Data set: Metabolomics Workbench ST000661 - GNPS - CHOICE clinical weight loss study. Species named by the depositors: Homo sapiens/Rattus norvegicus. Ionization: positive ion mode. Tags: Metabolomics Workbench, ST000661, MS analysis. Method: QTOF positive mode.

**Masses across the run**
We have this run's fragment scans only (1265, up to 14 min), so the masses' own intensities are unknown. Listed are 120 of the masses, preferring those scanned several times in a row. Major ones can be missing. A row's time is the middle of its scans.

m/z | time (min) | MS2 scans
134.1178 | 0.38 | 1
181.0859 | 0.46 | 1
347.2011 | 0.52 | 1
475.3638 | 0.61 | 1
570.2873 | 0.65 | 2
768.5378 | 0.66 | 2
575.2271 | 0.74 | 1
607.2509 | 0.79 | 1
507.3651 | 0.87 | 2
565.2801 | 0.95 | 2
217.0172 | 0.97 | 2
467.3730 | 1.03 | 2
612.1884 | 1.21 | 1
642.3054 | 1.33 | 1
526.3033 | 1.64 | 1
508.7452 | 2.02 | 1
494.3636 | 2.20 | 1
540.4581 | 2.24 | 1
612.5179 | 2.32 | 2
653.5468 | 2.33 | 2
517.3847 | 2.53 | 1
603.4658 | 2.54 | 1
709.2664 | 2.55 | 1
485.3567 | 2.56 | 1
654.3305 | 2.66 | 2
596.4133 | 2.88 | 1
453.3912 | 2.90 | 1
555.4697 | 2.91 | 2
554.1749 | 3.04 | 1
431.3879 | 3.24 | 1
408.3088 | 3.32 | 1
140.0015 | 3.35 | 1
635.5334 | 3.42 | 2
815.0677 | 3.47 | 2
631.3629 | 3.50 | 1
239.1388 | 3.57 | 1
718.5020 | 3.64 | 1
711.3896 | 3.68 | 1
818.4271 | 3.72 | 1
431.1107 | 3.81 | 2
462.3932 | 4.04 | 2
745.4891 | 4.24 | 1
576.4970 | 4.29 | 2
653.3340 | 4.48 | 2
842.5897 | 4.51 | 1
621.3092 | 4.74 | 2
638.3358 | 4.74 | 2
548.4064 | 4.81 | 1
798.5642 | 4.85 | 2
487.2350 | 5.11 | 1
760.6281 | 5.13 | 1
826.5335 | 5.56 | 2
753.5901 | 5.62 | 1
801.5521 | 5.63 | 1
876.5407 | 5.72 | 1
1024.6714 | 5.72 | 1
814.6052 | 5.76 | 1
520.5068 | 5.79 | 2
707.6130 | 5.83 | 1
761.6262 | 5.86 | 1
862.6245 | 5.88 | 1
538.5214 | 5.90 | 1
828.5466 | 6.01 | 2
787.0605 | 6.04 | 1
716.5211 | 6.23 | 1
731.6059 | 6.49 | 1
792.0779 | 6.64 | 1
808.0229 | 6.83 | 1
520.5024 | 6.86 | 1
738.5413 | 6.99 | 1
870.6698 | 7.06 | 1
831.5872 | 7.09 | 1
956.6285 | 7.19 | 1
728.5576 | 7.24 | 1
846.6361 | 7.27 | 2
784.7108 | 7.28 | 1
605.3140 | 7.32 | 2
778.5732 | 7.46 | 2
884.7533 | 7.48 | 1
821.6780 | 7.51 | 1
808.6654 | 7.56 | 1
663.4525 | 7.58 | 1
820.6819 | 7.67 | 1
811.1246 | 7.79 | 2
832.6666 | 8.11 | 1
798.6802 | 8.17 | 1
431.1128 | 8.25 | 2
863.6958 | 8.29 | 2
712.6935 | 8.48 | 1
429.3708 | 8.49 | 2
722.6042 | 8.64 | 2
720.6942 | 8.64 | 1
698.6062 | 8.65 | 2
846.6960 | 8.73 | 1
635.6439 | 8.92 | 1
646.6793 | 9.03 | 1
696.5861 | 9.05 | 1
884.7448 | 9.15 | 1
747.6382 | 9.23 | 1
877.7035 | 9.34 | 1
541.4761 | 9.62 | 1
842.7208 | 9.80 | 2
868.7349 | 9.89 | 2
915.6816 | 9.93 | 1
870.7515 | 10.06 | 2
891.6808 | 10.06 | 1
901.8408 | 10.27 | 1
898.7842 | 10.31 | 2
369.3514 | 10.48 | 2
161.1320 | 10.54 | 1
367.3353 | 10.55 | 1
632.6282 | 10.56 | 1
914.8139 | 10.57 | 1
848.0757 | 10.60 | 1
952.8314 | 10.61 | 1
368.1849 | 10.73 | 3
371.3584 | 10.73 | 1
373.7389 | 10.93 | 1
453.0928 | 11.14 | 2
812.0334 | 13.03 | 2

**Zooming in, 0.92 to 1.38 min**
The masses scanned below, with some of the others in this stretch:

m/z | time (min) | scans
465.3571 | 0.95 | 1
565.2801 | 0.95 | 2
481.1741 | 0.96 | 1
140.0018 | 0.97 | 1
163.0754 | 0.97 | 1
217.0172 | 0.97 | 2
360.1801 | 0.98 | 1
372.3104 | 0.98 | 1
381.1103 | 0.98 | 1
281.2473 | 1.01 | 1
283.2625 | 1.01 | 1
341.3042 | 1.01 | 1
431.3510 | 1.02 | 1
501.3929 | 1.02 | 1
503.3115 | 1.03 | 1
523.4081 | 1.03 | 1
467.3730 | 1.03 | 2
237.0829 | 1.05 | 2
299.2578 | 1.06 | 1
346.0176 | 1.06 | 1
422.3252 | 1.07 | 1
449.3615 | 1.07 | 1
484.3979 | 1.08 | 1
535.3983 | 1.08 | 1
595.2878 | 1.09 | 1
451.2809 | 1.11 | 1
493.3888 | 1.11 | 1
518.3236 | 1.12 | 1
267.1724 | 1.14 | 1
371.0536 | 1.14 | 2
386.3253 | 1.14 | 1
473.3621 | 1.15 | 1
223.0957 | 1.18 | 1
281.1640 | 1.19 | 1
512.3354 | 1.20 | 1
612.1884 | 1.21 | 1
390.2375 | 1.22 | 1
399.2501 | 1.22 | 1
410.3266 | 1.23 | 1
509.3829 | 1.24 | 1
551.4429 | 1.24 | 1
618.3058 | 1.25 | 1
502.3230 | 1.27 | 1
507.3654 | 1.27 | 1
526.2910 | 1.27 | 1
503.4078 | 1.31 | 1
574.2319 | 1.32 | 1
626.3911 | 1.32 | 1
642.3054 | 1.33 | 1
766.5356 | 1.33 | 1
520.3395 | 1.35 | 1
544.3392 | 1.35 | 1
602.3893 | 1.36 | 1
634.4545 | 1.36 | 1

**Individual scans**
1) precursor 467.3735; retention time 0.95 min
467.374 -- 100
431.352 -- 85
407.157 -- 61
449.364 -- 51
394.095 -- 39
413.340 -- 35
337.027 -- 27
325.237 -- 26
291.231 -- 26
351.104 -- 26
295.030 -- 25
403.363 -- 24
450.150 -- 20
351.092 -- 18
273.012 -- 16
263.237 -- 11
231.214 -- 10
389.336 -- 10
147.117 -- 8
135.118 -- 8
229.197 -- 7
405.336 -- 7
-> Precursor loses H2O to 449.364, 2 H2O to 431.352. By mass alone: 147.117 C11H15+.

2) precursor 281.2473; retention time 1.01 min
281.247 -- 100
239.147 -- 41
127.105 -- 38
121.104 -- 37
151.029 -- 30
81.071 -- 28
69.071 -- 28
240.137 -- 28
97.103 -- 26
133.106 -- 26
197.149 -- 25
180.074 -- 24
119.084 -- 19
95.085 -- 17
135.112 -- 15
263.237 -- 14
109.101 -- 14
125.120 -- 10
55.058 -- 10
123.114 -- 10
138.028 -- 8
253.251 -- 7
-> C18H33O2+; most likely C18H32O2 as [M+H]+. No structure assigned.

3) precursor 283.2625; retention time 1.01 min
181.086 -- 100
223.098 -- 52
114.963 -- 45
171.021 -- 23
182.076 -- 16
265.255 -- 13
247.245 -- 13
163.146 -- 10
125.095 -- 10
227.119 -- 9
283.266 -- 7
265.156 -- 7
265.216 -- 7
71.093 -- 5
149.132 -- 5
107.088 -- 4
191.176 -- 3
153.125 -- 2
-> Best ion formula, uncertain: C18H35O2+. May be an in-source fragment. Some main peaks are unassigned, so the spectrum may be mixed.

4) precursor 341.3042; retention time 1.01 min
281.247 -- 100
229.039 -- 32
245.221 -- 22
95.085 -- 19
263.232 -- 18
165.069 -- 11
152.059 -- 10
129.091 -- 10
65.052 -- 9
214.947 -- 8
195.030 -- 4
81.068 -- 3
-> Best ion formula, uncertain: C21H41O3+. Likely class: Fatty Acyls.
Chance of each structure for C21H40O3 [M+H]+:
2-propan-2-yloxyoctadec-9-enoic acid, CCCCCCCCC=CCCCCCCC(OC(C)C)C(=O)O: 0.08
2-propan-2-yloxyoctadec-12-enoic acid, CCCCCC=CCCCCCCCCCC(OC(C)C)C(=O)O: 0.07
something else: 0.85
Fragment ions:
281.247: C18H33O2+
129.091: C7H13O2+
95.085: C7H11+

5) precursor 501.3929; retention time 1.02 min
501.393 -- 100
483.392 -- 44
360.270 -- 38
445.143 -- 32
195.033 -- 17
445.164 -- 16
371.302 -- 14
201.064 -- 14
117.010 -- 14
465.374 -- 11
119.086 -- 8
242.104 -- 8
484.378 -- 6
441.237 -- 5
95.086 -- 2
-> Best ion formula, uncertain: C32H53O4+. This scan alone may not settle the call.

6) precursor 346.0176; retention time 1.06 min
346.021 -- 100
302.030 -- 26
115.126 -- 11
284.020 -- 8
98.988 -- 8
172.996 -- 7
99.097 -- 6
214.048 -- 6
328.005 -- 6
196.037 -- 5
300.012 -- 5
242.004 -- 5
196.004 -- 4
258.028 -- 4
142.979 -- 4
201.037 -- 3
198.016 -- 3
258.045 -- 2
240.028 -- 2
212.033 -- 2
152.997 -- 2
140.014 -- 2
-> Precursor loses CO2 to 302.030, CH2O2 to 300.012.

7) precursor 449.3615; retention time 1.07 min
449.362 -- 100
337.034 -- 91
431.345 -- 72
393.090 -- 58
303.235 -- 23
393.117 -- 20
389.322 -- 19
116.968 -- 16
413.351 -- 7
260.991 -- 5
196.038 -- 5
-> Best ion formula, uncertain: C28H49O4+. This scan alone may not settle the call.

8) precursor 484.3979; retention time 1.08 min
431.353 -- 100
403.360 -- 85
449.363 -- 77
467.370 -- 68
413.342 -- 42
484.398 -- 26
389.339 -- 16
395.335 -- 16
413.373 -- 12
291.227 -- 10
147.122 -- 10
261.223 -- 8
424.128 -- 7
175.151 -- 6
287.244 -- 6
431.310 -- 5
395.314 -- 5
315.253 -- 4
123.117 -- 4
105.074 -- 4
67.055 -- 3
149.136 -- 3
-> Best ion formula, uncertain: C28H54NO5+.
Fragment ions:
484.398: C28H54NO5+ precursor
449.363: C28H49O4+
431.353: C28H47O3+
413.342: C28H45O2+
403.360: C27H47O2+
395.314: C24H43O4+
315.253: C18H35O4+
261.223: C18H29O+

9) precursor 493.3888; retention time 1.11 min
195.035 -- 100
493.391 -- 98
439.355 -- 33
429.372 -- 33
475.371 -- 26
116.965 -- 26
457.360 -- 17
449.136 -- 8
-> Ion formula C30H53O5+; adduct and structure open. This scan alone may not settle the call.

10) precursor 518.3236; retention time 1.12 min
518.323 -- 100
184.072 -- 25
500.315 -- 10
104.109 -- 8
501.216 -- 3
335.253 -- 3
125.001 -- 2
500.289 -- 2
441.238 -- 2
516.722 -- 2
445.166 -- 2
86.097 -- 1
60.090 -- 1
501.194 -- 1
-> Ion formula C26H49NO7P+; adduct and structure open. This scan alone may not settle the call.

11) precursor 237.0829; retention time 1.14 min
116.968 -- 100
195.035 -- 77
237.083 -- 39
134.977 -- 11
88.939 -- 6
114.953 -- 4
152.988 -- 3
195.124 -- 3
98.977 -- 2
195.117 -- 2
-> Reads as inorganic or metal-containing ion.

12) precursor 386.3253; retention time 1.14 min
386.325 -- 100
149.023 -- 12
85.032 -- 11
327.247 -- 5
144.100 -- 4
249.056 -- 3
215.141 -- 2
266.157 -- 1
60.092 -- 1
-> Best ion formula, uncertain: C22H44NO4+.

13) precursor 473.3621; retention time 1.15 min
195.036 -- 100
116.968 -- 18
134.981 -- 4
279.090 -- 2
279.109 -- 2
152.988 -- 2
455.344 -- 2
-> Best ion formula, uncertain: C30H49O4+. This ion alone may not settle the call. Some main peaks are unassigned, so the spectrum may be mixed.

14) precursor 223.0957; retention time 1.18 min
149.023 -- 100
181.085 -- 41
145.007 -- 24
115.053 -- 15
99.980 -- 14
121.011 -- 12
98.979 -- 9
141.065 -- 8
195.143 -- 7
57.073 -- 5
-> Ion formula C12H15O4+; adduct and structure open. This scan alone may not settle the call.

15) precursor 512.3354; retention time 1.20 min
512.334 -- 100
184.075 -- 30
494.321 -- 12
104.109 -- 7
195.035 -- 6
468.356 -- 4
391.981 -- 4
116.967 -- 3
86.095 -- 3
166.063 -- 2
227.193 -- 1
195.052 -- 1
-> Tentatively the lipid LPC 16:0;O (C24H50NO8P, [M+H]+).
Fragment ions:
512.334: C24H51NO8P+ precursor
166.063: C5H13NO3P+
86.095: C5H12N+

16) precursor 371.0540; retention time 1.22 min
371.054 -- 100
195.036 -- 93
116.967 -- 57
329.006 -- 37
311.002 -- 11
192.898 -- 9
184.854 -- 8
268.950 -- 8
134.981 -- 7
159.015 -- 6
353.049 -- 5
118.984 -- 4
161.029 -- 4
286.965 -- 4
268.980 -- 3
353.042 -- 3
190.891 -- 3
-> Reads as metal adduct ion.

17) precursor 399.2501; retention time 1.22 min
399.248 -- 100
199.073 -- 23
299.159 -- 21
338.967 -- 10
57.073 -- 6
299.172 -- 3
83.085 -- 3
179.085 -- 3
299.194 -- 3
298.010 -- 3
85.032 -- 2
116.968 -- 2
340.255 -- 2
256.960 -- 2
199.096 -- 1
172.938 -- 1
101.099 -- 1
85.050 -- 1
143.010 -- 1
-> Tri(butoxyethyl)phosphate, CCCCOCCOP(=O)(OCCOCCCC)OCCOCCCC; C18H39O7P, [M+H]+. No standard was run.

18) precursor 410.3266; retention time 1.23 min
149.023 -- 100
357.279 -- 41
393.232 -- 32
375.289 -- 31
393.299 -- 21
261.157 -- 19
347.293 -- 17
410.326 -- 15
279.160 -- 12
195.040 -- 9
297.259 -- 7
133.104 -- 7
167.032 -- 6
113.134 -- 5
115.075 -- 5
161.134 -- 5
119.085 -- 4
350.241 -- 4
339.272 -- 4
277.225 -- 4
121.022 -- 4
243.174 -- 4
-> C24H44NO4+; most likely C24H40O4 as [M+NH4]+. No structure assigned.
Fragment ions:
410.326: C24H44NO4+ precursor
393.299: C24H41O4+
375.289: C24H39O3+
357.279: C24H37O2+
347.293: C23H39O2+
297.259: C22H33+
161.134: C12H17+
149.023: C8H5O3+
119.085: C9H11+
115.075: C6H11O2+

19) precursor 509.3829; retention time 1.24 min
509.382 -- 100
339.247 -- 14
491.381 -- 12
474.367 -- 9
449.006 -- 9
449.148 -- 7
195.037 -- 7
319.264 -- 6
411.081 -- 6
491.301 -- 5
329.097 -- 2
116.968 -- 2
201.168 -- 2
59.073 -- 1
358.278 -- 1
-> Best ion formula, uncertain: C30H53O6+. This scan alone may not settle the call.

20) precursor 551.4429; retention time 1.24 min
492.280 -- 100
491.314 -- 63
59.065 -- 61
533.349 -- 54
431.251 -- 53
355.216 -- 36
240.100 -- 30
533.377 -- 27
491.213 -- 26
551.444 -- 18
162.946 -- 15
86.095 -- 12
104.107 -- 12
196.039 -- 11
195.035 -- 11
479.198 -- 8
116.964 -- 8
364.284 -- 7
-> By mass alone: 104.107 C5H14NO+, 86.095 C5H12N+.

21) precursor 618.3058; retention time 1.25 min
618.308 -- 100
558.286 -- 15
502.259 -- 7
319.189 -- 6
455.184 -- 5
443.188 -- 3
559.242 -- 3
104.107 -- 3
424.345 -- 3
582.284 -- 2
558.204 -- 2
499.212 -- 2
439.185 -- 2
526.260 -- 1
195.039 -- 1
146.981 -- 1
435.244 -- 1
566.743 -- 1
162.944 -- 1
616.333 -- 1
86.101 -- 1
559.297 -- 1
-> Precursor loses 2 H2O to 582.284, C2H4O2 to 558.286. By mass alone: 104.107 C5H14NO+. Commonly read as 104.107 (choline), though other structures fit.

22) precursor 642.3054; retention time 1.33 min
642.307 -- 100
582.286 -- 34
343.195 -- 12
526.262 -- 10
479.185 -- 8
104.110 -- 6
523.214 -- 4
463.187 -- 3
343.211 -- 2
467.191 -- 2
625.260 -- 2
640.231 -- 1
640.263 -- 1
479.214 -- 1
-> [2M+NH4]+ of C19H20O4; a weak lead is Benzyl butyl phthalate, CCCCOC(=O)c1ccccc1C(=O)OCc1ccccc1 or something close to it. This ion alone may not settle the call.
Fragment ions:
642.307: C38H44NO8+ precursor
582.286: C36H40NO6+
526.262: C33H36NO5+
523.214: C33H31O6+
479.185: C31H27O5+
343.211: C18H31O6+
343.195: C24H25NO+•

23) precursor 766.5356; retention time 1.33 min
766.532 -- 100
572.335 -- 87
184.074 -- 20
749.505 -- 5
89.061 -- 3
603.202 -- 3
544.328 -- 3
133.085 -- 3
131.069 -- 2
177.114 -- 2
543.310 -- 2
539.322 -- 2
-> Best ion formula, uncertain: C39H76NO13+.

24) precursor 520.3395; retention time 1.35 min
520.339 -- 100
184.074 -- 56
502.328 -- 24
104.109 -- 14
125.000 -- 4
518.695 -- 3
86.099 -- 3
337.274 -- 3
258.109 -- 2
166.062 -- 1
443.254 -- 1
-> Tentatively the lipid LPC 18:2 (C26H50NO7P, [M+H]+).
Fragment ions:
520.339: C26H51NO7P+ precursor
502.328: C26H49NO6P+
337.274: C21H37O3+
184.074: C5H15NO4P+
125.000: C2H6O4P+

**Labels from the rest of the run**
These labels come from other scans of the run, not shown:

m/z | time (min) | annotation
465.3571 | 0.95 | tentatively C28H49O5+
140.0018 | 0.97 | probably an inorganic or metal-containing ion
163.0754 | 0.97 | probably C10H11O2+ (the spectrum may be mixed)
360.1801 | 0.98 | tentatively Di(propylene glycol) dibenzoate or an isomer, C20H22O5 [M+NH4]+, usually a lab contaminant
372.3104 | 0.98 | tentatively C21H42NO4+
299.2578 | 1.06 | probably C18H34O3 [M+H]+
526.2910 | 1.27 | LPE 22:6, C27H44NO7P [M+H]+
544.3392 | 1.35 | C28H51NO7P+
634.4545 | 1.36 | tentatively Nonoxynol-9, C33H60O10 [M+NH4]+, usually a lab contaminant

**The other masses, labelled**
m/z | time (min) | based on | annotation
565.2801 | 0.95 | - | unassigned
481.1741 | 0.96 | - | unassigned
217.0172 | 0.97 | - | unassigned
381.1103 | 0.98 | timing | probably [M+K]+ of the molecule that gives 360.1801 (tentatively Di(propylene glycol) dibenzoate or an isomer), usually a lab contaminant
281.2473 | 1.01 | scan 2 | probably C18H32O2 [M+H]+
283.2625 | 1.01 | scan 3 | tentatively C18H35O2+ (the spectrum may be mixed)
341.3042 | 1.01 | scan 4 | tentatively C21H41O3+
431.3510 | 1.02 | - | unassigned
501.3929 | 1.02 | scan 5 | tentatively C32H53O4+
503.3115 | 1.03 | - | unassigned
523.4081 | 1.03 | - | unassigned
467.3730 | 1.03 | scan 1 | unassigned
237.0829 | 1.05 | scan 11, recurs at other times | probably an inorganic or metal-containing ion (perhaps background, or a peak's tail)
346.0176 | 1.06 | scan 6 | unassigned
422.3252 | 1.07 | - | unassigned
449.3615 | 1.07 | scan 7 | tentatively C28H49O4+
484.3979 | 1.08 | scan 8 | tentatively C28H54NO5+
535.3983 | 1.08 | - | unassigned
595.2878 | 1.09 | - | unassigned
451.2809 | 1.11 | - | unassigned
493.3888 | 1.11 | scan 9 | probably C30H53O5+
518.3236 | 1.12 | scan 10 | probably C26H49NO7P+
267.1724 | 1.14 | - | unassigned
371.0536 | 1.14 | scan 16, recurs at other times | probably a metal adduct ion (perhaps background, or a peak's tail)
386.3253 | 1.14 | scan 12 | tentatively C22H44NO4+
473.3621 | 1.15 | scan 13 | tentatively C30H49O4+ (the spectrum may be mixed)
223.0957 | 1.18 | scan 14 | probably C12H15O4+
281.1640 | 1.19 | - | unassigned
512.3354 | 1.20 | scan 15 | tentatively LPC 16:0;O, C24H50NO8P [M+H]+
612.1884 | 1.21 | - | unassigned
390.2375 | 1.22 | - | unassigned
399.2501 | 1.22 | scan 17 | likely Tri(butoxyethyl)phosphate, C18H39O7P [M+H]+, usually a lab contaminant
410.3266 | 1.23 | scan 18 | probably C24H40O4 [M+NH4]+
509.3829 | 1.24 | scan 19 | tentatively C30H53O6+
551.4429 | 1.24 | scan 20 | unassigned
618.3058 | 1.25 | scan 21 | unassigned
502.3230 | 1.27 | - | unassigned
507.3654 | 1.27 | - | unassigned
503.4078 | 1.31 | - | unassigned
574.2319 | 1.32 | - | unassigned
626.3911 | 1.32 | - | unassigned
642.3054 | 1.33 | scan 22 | tentatively Benzyl butyl phthalate or an isomer, C19H20O4 [2M+NH4]+, usually a lab contaminant
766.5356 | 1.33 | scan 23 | tentatively C39H76NO13+
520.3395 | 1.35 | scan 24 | tentatively LPC 18:2, C26H50NO7P [M+H]+
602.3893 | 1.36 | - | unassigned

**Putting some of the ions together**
- At 0.98 min, 2 masses probably come from one molecule, tentatively Di(propylene glycol) dibenzoate or an isomer (C20H22O5), usually a lab contaminant: 360.1801 [M+NH4]+ and 381.1103 [M+K]+.